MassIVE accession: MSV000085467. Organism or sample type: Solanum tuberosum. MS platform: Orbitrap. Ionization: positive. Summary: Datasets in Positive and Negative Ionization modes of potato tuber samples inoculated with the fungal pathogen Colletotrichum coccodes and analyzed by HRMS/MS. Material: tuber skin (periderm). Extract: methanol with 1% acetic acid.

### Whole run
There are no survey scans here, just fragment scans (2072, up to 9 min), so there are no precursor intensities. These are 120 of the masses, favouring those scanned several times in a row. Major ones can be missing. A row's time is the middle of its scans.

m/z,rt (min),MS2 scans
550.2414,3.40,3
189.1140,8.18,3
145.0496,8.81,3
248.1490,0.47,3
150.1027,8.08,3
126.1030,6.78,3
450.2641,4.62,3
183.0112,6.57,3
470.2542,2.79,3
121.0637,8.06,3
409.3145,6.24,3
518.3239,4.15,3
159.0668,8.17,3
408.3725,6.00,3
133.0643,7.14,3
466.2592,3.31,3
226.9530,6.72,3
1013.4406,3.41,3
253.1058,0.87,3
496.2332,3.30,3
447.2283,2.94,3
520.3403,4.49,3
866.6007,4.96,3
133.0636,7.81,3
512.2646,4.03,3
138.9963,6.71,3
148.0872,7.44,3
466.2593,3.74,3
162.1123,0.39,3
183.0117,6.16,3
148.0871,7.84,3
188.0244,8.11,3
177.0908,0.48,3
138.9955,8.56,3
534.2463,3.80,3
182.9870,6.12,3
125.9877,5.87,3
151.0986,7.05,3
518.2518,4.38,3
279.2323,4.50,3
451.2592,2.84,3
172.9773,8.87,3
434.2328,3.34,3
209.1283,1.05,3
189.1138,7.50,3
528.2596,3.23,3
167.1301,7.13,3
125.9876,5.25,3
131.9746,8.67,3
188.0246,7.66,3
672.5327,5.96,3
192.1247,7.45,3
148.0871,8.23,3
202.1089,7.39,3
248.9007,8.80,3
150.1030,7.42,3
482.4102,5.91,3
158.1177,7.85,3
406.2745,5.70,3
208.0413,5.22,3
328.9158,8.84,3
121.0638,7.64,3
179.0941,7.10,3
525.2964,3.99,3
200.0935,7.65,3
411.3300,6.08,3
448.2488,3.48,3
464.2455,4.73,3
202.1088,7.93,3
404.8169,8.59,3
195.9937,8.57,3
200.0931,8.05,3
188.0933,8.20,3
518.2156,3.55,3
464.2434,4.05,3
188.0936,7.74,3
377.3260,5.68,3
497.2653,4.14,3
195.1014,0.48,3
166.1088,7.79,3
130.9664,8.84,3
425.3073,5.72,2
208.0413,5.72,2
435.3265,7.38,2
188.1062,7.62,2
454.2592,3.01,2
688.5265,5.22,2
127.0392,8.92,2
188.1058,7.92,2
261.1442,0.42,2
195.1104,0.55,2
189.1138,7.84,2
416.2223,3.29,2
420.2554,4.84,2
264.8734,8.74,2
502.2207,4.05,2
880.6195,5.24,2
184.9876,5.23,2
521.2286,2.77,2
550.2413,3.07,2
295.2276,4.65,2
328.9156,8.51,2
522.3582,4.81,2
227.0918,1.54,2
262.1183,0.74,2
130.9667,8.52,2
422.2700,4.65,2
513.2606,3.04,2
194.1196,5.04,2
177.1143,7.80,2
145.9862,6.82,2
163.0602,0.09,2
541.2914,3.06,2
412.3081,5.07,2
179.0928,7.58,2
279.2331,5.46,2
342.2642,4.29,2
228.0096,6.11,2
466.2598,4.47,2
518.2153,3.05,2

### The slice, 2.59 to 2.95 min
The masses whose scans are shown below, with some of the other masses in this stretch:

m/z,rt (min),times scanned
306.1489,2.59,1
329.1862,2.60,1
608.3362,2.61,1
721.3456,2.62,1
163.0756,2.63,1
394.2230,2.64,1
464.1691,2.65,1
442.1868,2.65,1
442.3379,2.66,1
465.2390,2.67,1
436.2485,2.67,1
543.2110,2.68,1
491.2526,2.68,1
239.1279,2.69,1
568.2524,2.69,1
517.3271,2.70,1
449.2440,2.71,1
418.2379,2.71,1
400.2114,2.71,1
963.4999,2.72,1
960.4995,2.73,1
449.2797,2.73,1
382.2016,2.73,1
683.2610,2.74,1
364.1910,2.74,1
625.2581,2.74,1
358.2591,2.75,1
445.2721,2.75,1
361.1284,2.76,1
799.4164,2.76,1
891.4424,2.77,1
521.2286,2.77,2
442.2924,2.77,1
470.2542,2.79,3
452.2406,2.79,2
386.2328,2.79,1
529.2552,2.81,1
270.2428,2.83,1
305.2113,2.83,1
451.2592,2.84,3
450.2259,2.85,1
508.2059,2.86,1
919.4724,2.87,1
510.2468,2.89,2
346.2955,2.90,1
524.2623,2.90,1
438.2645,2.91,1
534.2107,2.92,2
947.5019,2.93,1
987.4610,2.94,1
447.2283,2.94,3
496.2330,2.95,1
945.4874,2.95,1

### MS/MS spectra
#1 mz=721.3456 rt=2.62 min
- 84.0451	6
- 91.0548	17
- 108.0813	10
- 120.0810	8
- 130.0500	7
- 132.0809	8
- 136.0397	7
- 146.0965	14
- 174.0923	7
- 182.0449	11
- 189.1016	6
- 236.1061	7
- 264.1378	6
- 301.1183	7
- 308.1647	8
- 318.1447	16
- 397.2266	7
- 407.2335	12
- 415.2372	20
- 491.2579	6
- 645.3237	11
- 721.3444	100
Small ions: 146.0965 C10H12N+, 132.0809 C9H10N+, 130.0500 C5H8NO3+, 120.0810 C8H10N+, 108.0813 C7H10N+, 91.0548 C7H7+, 84.0451 C4H6NO+. Commonly read as 120.0810 (phenylalanine immonium), 91.0548 (benzyl or tropylium), 84.0451 (glutamate or glutamine fragment), though other structures fit.

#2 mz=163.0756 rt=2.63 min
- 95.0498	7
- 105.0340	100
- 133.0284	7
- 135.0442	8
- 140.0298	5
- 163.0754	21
Composition C10H11O2+; not identified further. Possibly formed in the source. (p = 1.00).
Assigned peaks: 163.0754: C10H11O2+ precursor; 135.0442: C8H7O2+ (C2H4 lost); 133.0284: C8H5O2+ (C2H6 lost); 105.0340: C7H5O+ (C3H6O lost); 95.0498: C6H7O+ (C4H4O lost)

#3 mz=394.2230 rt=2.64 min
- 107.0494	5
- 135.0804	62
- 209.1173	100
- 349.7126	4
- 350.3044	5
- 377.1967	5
[M+NH4]+ of C21H28O6: Bisphenol A bis(2,3-dihydroxypropyl) ether, CC(C)(c1ccc(OCC(O)CO)cc1)c1ccc(OCC(O)CO)cc1. (p = 0.93).
Assigned peaks: 377.1967: C21H29O6+ (NH3 lost); 209.1173: C12H17O3+ (*C(C)(C)c1ccc(OCC(O)CO)cc1); 135.0804: C9H11O+; 107.0494: C7H7O+
Structure candidates for C21H28O6 [M+NH4]+, most likely first: Bisphenol A bis(2,3-dihydroxypropyl) ether, CC(C)(c1ccc(OCC(O)CO)cc1)c1ccc(OCC(O)CO)cc1: 0.93; other: 0.07

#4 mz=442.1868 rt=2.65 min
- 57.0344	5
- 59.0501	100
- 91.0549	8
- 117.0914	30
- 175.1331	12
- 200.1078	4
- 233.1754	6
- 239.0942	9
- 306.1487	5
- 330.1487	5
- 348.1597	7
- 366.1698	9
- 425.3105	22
Candidate ion formulas, none certain: C24H28NO7+, score 0.56. Under C24H28NO7+: peaks explained: 366.1698 C22H24NO4+, 348.1597 C22H22NO3+, 330.1487 C22H20NO2+, 306.1487 C20H20NO2+, 200.1078 C13H14NO+, 175.1331 C9H19O3+, 117.0914 C6H13O2+, 91.0549 C7H7+, 59.0501 C3H7O+, 57.0344 C3H5O+.

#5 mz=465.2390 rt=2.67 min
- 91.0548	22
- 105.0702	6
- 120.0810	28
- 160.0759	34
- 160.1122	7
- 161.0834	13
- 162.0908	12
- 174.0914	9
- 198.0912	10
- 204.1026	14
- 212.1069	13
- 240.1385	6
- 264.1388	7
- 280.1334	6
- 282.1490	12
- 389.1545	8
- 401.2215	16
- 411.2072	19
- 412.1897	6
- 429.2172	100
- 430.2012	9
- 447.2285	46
C27H33N2O5+; most likely C27H32N2O5 as [M+H]+. No structure assigned. (p = 0.96).
Assigned peaks: 447.2285: C27H31N2O4+ (H2O lost); 430.2012: C27H28NO4+ (H2O + NH3 lost); 429.2172: C27H29N2O3+ (2 H2O lost); 412.1897: C27H26NO3+ (2 H2O + NH3 lost); 411.2072: C27H27N2O2+ (3 H2O lost); 401.2215: C26H29N2O2+ (CH2O2 + H2O lost); 282.1490: C18H20NO2+ (C9H13NO3 lost); 280.1334: C18H18NO2+ (C9H15NO3 lost); 264.1388: C18H18NO+; 240.1385: C16H18NO+; 212.1069: C14H14NO+; 204.1026: C12H14NO2+; 198.0912: C13H12NO+; 174.0914: C11H12NO+; 162.0908: C10H12NO+; 161.0834: C10H11NO+•; 160.1122: C11H14N+; 160.0759: C10H10NO+; 120.0810: C8H10N+; 105.0702: C8H9+; 91.0548: C7H7+

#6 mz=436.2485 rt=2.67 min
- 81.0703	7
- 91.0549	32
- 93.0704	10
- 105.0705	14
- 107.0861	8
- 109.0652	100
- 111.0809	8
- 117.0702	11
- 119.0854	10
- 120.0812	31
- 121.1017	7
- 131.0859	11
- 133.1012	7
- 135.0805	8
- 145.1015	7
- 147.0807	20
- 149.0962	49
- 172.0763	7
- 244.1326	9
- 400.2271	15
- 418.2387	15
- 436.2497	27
Composition C27H34NO4+; not identified further. (p = 1.00).
Assigned peaks: 436.2497: C27H34NO4+ precursor; 418.2387: C27H32NO3+ (H2O lost); 400.2271: C27H30NO2+ (2 H2O lost); 244.1326: C15H18NO2+ (C12H16O2 lost); 172.0763: C11H10NO+; 149.0962: C10H13O+; 147.0807: C10H11O+; 145.1015: C11H13+; 135.0805: C9H11O+; 133.1012: C10H13+; 131.0859: C10H11+; 121.1017: C9H13+; 120.0812: C8H10N+; 119.0854: C9H11+; 117.0702: C9H9+; 111.0809: C7H11O+; 109.0652: C7H9O+; 107.0861: C8H11+; 105.0705: C8H9+; 93.0704: C7H9+; 91.0549: C7H7+; 81.0703: C6H9+

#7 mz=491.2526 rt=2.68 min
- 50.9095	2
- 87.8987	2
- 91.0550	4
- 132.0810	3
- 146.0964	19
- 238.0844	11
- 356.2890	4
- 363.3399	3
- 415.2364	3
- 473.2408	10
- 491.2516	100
Losses from the precursor: H2O to 473.2408. Small ions: 146.0964 C10H12N+, 132.0810 C9H10N+, 91.0550 C7H7+. Commonly read as 91.0550 (benzyl or tropylium), though other structures fit. Candidate ion formulas, none certain: C27H36N2NaO5+, score 0.14.

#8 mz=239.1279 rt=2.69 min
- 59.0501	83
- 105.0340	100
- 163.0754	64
C13H19O4+; most likely C13H18O4 as [M+H]+. No structure assigned. (p = 0.98).
Assigned peaks: 163.0754: C10H11O2+ (C3H8O2 lost); 105.0340: C7H5O+ (C6H14O3 lost); 59.0501: C3H7O+ (C10H12O3 lost)
Structure candidates for C13H18O4 [M+H]+, most likely first: 2-[2-(2-methoxyethoxy)ethoxy]-1-phenylethanone, COCCOCCOCC(=O)c1ccccc1: 0.14; 1-(2-hydroxypropoxy)propan-2-yl benzoate, CC(O)COCC(C)OC(=O)c1ccccc1: 0.09; other: 0.77

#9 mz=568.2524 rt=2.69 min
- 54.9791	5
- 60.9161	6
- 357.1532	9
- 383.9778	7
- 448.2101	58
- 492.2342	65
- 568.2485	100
Ion formula probably C29H39NNaO9+.

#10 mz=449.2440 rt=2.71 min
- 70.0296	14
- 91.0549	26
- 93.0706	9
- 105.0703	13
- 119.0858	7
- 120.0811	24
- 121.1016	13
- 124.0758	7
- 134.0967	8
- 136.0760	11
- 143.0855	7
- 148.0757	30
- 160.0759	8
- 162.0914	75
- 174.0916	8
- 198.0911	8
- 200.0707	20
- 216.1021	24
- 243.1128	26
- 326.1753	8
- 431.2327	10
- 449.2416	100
Composition C27H33N2O4+; not identified further. (p = 0.96).
Assigned peaks: 449.2416: C27H33N2O4+ precursor; 431.2327: C27H31N2O3+ (H2O lost); 326.1753: C20H24NO3+ (C7H9NO lost); 243.1128: C14H15N2O2+; 216.1021: C13H14NO2+; 200.0707: C12H10NO2+; 198.0911: C13H12NO+; 174.0916: C11H12NO+; 162.0914: C10H12NO+; 160.0759: C10H10NO+; 148.0757: C9H10NO+; 143.0855: C11H11+; 136.0760: C8H10NO+; 134.0967: C9H12N+; 124.0758: C7H10NO+; 121.1016: C9H13+; 120.0811: C8H10N+; 119.0858: C9H11+; 105.0703: C8H9+; 93.0706: C7H9+; 91.0549: C7H7+; 70.0296: C3H4NO+

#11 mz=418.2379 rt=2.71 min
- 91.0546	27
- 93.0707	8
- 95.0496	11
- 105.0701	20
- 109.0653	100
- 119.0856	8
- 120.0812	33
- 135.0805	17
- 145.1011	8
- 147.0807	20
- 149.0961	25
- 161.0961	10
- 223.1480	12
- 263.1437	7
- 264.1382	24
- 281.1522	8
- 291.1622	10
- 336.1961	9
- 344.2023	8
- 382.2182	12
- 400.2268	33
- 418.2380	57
Composition C27H32NO3+; not identified further. (p = 0.99).
Assigned peaks: 418.2380: C27H32NO3+ precursor; 400.2268: C27H30NO2+ (H2O lost); 382.2182: C27H28NO+ (2 H2O lost); 344.2023: C24H26NO+ (C3H6O2 lost); 336.1961: C22H26NO2+ (C5H6O lost); 264.1382: C18H18NO+ (C9H14O2 lost); 263.1437: C19H19O+ (C8H13NO2 lost); 223.1480: C17H19+ (C10H13NO3 lost); 161.0961: C11H13O+; 149.0961: C10H13O+; 147.0807: C10H11O+; 145.1011: C11H13+; 135.0805: C9H11O+; 120.0812: C8H10N+; 119.0856: C9H11+; 109.0653: C7H9O+; 105.0701: C8H9+; 95.0496: C6H7O+; 93.0707: C7H9+; 91.0546: C7H7+

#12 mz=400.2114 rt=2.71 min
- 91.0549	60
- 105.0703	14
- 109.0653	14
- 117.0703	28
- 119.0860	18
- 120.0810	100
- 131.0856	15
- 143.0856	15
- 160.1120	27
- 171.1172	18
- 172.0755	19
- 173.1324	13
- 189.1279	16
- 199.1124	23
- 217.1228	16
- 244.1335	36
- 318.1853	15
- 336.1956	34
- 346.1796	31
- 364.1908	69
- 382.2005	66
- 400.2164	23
Composition C23H30NO5+; not identified further. (p = 0.99).
Assigned peaks: 400.2164: C23H30NO5+ precursor; 382.2005: C23H28NO4+ (H2O lost); 364.1908: C23H26NO3+ (2 H2O lost); 346.1796: C23H24NO2+ (3 H2O lost); 336.1956: C22H26NO2+ (CH2O2 + H2O lost); 318.1853: C22H24NO+; 244.1335: C15H18NO2+ (C8H12O3 lost); 217.1228: C14H17O2+ (C9H13NO3 lost); 199.1124: C14H15O+; 189.1279: C13H17O+; 173.1324: C13H17+; 172.0755: C11H10NO+; 171.1172: C13H15+; 160.1120: C11H14N+; 143.0856: C11H11+; 131.0856: C10H11+; 120.0810: C8H10N+; 119.0860: C9H11+; 117.0703: C9H9+; 109.0653: C7H9O+; 105.0703: C8H9+; 91.0549: C7H7+

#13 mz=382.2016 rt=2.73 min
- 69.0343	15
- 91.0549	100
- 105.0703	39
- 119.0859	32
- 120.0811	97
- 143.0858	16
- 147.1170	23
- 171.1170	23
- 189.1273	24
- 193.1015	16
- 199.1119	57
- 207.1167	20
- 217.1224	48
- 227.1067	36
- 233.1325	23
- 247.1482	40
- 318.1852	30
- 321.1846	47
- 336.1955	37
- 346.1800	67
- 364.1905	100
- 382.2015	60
Composition C23H28NO4+; not identified further. (p = 0.99).
Assigned peaks: 382.2015: C23H28NO4+ precursor; 364.1905: C23H26NO3+ (H2O lost); 346.1800: C23H24NO2+ (2 H2O lost); 336.1955: C22H26NO2+ (CH2O2 lost); 321.1846: C22H25O2+ (CH3NO2 lost); 318.1852: C22H24NO+ (CH2O2 + H2O lost); 247.1482: C19H19+ (C4H9NO4 lost); 233.1325: C18H17+ (C5H11NO4 lost); 227.1067: C15H15O2+ (C8H13NO2 lost); 217.1224: C14H17O2+ (C9H11NO2 lost); 207.1167: C16H15+ (C7H13NO4 lost); 199.1119: C14H15O+ (C9H13NO3 lost); 193.1015: C15H13+ (C8H15NO4 lost); 189.1273: C13H17O+ (C10H11NO3 lost); 171.1170: C13H15+; 147.1170: C11H15+; 143.0858: C11H11+; 120.0811: C8H10N+; 119.0859: C9H11+; 105.0703: C8H9+; 91.0549: C7H7+; 69.0343: C4H5O+

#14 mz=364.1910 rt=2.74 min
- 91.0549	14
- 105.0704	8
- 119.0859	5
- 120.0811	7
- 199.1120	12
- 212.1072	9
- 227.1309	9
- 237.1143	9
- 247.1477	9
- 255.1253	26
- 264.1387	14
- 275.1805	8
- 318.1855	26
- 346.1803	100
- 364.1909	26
Composition C23H26NO3+; not identified further. (p = 1.00).
Assigned peaks: 364.1909: C23H26NO3+ precursor; 346.1803: C23H24NO2+ (H2O lost); 318.1855: C22H24NO+ (CH2O2 lost); 275.1805: C21H23+ (C2H3NO3 lost); 264.1387: C18H18NO+ (C5H8O2 lost); 255.1253: C16H17NO2+•; 247.1477: C19H19+ (C4H7NO3 lost); 212.1072: C14H14NO+ (C9H12O2 lost); 199.1120: C14H15O+ (C9H11NO2 lost); 120.0811: C8H10N+; 119.0859: C9H11+; 105.0704: C8H9+; 91.0549: C7H7+

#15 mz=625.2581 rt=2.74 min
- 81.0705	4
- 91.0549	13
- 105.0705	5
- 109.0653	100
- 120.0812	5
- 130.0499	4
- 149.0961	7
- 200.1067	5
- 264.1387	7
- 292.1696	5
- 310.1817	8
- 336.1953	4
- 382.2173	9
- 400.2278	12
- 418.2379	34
Likely Grossamide or its isomer, COc1cc(C2Oc3c(OC)cc(C=CC(=O)NCCc4ccc(O)cc4)cc3C2C(=O)NCCc2ccc(O)cc2)ccc1O or a close isomer (C36H36N2O8, [M+H]+). A better scan would help confirm this. (p = 0.70).
Assigned peaks: 418.2379: C27H32NO3+; 400.2278: C27H30NO2+; 382.2173: C27H28NO+; 336.1953: C22H26NO2+; 310.1817: C20H24NO2+; 292.1696: C20H22NO+; 264.1387: C18H18NO+; 200.1067: C13H14NO+; 149.0961: C10H13O+; 130.0499: C5H8NO3+; 120.0812: C8H10N+; 109.0653: C7H9O+; 105.0705: C8H9+; 91.0549: C7H7+; 81.0705: C6H9+
Structure candidates for C36H36N2O8 [M+H]+, most likely first: Grossamide or its isomer, COc1cc(C2Oc3c(OC)cc(C=CC(=O)NCCc4ccc(O)cc4)cc3C2C(=O)NCCc2ccc(O)cc2)ccc1O: 0.30; COc1cc(C=C(C(=O)NCCc2ccc(O)cc2)C(=Cc2ccc(O)c(OC)c2)C(=O)NCCc2ccc(O)cc2)ccc1O: 0.04; COc1cc(O)cc(C2Oc3c(OC)cc(C=CC(=O)NCCc4ccc(O)cc4)cc3C2C(=O)NCCc2ccc(O)cc2)c1: 0.03; other: 0.63

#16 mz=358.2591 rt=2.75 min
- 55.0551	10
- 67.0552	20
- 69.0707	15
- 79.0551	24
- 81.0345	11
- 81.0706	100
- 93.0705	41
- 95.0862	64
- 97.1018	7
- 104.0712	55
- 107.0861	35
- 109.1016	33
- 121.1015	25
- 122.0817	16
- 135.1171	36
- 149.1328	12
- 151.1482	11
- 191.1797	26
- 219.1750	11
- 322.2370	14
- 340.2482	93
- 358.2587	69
C19H36NO5+; most likely C19H35NO5 as [M+H]+. No structure assigned. (p = 0.89).
Assigned peaks: 358.2587: C19H36NO5+ precursor; 340.2482: C19H34NO4+ (H2O lost); 322.2370: C19H32NO3+ (2 H2O lost); 191.1797: C14H23+ (C5H13NO5 lost); 151.1482: C11H19+; 149.1328: C11H17+; 135.1171: C10H15+; 122.0817: C4H12NO3+; 121.1015: C9H13+; 109.1016: C8H13+; 107.0861: C8H11+; 104.0712: C4H10NO2+; 97.1018: C7H13+; 95.0862: C7H11+; 93.0705: C7H9+; 81.0706: C6H9+; 81.0345: C5H5O+; 79.0551: C6H7+; 69.0707: C5H9+; 67.0552: C5H7+; 55.0551: C4H7+

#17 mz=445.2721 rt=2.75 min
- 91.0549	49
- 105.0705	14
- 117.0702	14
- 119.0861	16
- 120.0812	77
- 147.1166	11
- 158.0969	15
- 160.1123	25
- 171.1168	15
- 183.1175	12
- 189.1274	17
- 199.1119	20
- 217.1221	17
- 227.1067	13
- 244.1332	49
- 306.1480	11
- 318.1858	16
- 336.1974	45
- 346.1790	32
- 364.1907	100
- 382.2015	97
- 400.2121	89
Small ions: 160.1123 C11H14N+, 158.0969 C11H12N+, 120.0812 C8H10N+, 119.0861 C9H11+, 117.0702 C9H9+, 105.0705 C8H9+, 91.0549 C7H7+. Commonly read as 120.0812 (phenylalanine immonium), 91.0549 (benzyl or tropylium), though other structures fit. Candidate ion formulas, none certain: C25H37N2O5+, score 0.12.

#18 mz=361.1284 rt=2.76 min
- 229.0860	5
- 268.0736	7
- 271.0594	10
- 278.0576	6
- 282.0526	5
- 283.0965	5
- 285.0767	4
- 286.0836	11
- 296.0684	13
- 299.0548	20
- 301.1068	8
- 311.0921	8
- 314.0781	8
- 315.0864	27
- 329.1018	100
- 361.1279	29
Ion formula probably C19H21O7+. (p = 0.66).
Assigned peaks: 361.1279: C19H21O7+ precursor; 329.1018: C18H17O6+ (CH4O lost); 315.0864: C17H15O6+ (C2H6O lost); 311.0921: C18H15O5+; 301.1068: C17H17O5+ (C2H4O2 lost); 299.0548: C16H11O6+; 296.0684: C17H12O5+•; 286.0836: C16H14O5+•; 285.0767: C16H13O5+ (C3H8O2 lost); 283.0965: C17H15O4+ (C2H6O3 lost); 271.0594: C15H11O5+ (C4H10O2 lost); 229.0860: C14H13O3+ (C5H8O4 lost)

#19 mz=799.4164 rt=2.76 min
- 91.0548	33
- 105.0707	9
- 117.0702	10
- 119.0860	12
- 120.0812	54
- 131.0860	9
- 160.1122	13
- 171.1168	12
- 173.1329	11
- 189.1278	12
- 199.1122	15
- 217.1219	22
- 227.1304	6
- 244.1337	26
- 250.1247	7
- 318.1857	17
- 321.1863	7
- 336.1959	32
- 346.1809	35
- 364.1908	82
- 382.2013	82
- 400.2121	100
The ion at 400.2121 would be the monomer if this is a proton-bound dimer. Small ions: 173.1329 C13H17+, 160.1122 C11H14N+, 131.0860 C10H11+, 120.0812 C8H10N+, 119.0860 C9H11+, 117.0702 C9H9+, 105.0707 C8H9+, 91.0548 C7H7+. Commonly read as 120.0812 (phenylalanine immonium), 91.0548 (benzyl or tropylium), though other structures fit.

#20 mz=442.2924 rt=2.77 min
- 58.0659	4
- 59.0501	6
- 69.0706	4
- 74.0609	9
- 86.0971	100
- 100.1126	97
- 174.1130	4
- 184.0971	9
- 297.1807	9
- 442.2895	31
Ion formula probably C22H40N3O6+. (p = 0.65).
Assigned peaks: 442.2895: C22H40N3O6+ precursor; 297.1807: C15H25N2O4+ (C7H15NO2 lost); 184.0971: C9H14NO3+; 174.1130: C8H16NO3+; 100.1126: C6H14N+; 86.0971: C5H12N+; 74.0609: C3H8NO+; 69.0706: C5H9+; 59.0501: C3H7O+; 58.0659: C3H8N+

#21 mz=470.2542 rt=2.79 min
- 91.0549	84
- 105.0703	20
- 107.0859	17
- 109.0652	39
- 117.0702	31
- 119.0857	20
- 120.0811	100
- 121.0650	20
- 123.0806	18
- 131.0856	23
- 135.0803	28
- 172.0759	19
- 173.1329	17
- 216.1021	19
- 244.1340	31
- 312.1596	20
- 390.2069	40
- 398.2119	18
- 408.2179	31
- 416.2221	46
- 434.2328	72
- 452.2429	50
C27H36NO6+; most likely C27H35NO6 as [M+H]+. No structure assigned. (p = 0.86).
Assigned peaks: 452.2429: C27H34NO5+ (H2O lost); 434.2328: C27H32NO4+ (2 H2O lost); 416.2221: C27H30NO3+ (3 H2O lost); 408.2179: C25H30NO4+ (C2H6O2 lost); 398.2119: C27H28NO2+; 390.2069: C25H28NO3+; 312.1596: C19H22NO3+ (C8H14O3 lost); 244.1340: C15H18NO2+; 216.1021: C13H14NO2+; 173.1329: C13H17+; 172.0759: C11H10NO+; 135.0803: C9H11O+; 131.0856: C10H11+; 123.0806: C8H11O+; 121.0650: C8H9O+; 120.0811: C8H10N+; 119.0857: C9H11+; 117.0702: C9H9+; 109.0652: C7H9O+; 107.0859: C8H11+; 105.0703: C8H9+; 91.0549: C7H7+
Structure candidates for C27H35NO6 [M+H]+, most likely first: CC(CC=CC1C2OC2(C)C(C)C2C(Cc3ccccc3)NC(=O)C12O)C(=O)C(C)(O)CC=O (in silico): 0.12; other: 0.88

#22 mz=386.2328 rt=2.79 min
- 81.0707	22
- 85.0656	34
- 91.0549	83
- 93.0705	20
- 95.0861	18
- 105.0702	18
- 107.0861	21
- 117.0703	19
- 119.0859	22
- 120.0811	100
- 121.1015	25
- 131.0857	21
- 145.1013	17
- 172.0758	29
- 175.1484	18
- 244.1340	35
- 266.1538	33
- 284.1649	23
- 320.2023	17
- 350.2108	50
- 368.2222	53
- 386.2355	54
Composition C23H32NO4+; not identified further. (p = 1.00).
Assigned peaks: 386.2355: C23H32NO4+ precursor; 368.2222: C23H30NO3+ (H2O lost); 350.2108: C23H28NO2+ (2 H2O lost); 320.2023: C22H26NO+; 284.1649: C18H22NO2+ (C5H10O2 lost); 266.1538: C18H20NO+ (C5H12O3 lost); 244.1340: C15H18NO2+ (C8H14O2 lost); 175.1484: C13H19+; 172.0758: C11H10NO+; 145.1013: C11H13+; 131.0857: C10H11+; 121.1015: C9H13+; 120.0811: C8H10N+; 119.0859: C9H11+; 117.0703: C9H9+; 107.0861: C8H11+; 105.0702: C8H9+; 95.0861: C7H11+; 93.0705: C7H9+; 91.0549: C7H7+; 85.0656: C5H9O+; 81.0707: C6H9+

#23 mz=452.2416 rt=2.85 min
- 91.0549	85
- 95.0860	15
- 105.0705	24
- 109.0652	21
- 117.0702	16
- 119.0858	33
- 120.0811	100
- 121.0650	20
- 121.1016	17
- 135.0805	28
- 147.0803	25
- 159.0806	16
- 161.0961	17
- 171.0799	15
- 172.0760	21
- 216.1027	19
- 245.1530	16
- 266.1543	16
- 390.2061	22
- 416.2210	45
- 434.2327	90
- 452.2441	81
Elutes with scan 21, and the two masses fit one molecule, C27H35NO6, as [M+H]+ there and [M+H-H2O]+ here. The ion is then C27H34NO5+.
Assigned peaks: 452.2441: C27H34NO5+ precursor; 434.2327: C27H32NO4+ (H2O lost); 416.2210: C27H30NO3+ (2 H2O lost); 390.2061: C25H28NO3+ (C2H6O2 lost); 266.1543: C18H20NO+ (C9H14O4 lost); 245.1530: C16H21O2+; 216.1027: C13H14NO2+; 172.0760: C11H10NO+; 171.0799: C12H11O+; 161.0961: C11H13O+; 159.0806: C11H11O+; 147.0803: C10H11O+; 135.0805: C9H11O+; 121.1016: C9H13+; 121.0650: C8H9O+; 120.0811: C8H10N+; 119.0858: C9H11+; 117.0702: C9H9+; 109.0652: C7H9O+; 105.0705: C8H9+; 95.0860: C7H11+; 91.0549: C7H7+

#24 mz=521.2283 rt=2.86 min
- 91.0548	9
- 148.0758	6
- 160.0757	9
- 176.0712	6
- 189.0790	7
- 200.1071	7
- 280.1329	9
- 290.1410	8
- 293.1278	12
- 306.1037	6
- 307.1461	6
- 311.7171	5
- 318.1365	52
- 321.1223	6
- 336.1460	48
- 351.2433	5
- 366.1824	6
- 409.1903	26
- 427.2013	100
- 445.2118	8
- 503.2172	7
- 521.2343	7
Small ions: 91.0548 C7H7+. Candidate ion formulas, none certain: C29H33N2O7+, score 0.26.

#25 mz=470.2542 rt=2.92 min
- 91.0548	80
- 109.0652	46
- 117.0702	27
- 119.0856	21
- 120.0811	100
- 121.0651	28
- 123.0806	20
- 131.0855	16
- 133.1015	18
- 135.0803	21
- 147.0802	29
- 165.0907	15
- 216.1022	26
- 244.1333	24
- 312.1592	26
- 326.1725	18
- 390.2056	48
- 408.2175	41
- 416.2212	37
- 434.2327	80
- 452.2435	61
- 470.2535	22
C27H36NO6+; most likely C27H35NO6 as [M+H]+. No structure assigned. (p = 0.86).
Assigned peaks: 470.2535: C27H36NO6+ precursor; 452.2435: C27H34NO5+ (H2O lost); 434.2327: C27H32NO4+ (2 H2O lost); 416.2212: C27H30NO3+ (3 H2O lost); 408.2175: C25H30NO4+ (C2H6O2 lost); 390.2056: C25H28NO3+; 326.1725: C17H26O6+•; 312.1592: C19H22NO3+ (C8H14O3 lost); 244.1333: C15H18NO2+; 216.1022: C13H14NO2+; 165.0907: C10H13O2+; 147.0802: C10H11O+; 135.0803: C9H11O+; 133.1015: C10H13+; 131.0855: C10H11+; 123.0806: C8H11O+; 121.0651: C8H9O+; 120.0811: C8H10N+; 119.0856: C9H11+; 117.0702: C9H9+; 109.0652: C7H9O+; 91.0548: C7H7+
Structure candidates for C27H35NO6 [M+H]+, most likely first: CC(CC=CC1C2OC2(C)C(C)C2C(Cc3ccccc3)NC(=O)C12O)C(=O)C(C)(O)CC=O (in silico): 0.12; other: 0.88

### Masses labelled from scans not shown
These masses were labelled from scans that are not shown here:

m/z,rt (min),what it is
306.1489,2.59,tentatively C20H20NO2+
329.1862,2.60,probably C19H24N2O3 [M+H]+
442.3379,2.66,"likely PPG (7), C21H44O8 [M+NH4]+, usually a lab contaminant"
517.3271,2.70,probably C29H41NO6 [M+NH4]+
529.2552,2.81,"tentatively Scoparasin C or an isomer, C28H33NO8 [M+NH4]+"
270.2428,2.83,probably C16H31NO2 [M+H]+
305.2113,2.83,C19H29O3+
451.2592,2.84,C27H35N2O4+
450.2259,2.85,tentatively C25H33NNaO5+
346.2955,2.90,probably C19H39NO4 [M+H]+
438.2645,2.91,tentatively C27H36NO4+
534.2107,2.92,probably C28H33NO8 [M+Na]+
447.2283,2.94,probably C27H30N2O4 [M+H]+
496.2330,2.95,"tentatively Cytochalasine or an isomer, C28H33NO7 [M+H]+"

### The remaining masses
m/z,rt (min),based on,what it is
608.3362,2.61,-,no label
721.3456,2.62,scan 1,no label
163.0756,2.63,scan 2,C10H11O2+
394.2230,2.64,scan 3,"Bisphenol A bis(2,3-dihydroxypropyl) ether, C21H28O6 [M+NH4]+, usually a lab contaminant"
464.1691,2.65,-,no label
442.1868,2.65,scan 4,no label
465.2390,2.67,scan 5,probably C27H32N2O5 [M+H]+
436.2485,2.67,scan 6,C27H34NO4+
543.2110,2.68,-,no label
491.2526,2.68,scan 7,no label
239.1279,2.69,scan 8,probably C13H18O4 [M+H]+
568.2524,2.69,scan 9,tentatively C29H39NNaO9+
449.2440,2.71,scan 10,C27H33N2O4+
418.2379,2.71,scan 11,C27H32NO3+
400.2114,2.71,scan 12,C23H30NO5+
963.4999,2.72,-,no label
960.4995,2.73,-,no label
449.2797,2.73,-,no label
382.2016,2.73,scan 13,C23H28NO4+
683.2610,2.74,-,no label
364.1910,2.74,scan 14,C23H26NO3+
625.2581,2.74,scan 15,"likely Grossamide or its isomer, C36H36N2O8 [M+H]+"
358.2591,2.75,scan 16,probably C19H35NO5 [M+H]+
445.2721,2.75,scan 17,no label
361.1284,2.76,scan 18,tentatively C19H21O7+
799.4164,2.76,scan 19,no label
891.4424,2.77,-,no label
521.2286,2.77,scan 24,no label
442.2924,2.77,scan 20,tentatively C22H40N3O6+
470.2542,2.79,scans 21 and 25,probably C27H35NO6 [M+H]+
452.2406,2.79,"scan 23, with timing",probably [M+H-H2O]+ of the molecule that gives 470.2542 (C27H35NO6)
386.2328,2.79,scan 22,C23H32NO4+
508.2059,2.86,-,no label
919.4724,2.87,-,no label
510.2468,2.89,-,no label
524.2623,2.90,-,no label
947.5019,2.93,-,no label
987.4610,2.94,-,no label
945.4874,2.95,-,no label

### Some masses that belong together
- At 2.79 min, 2 masses probably come from one molecule, C27H35NO6: 470.2542 [M+H]+ and 452.2406 [M+H-H2O]+.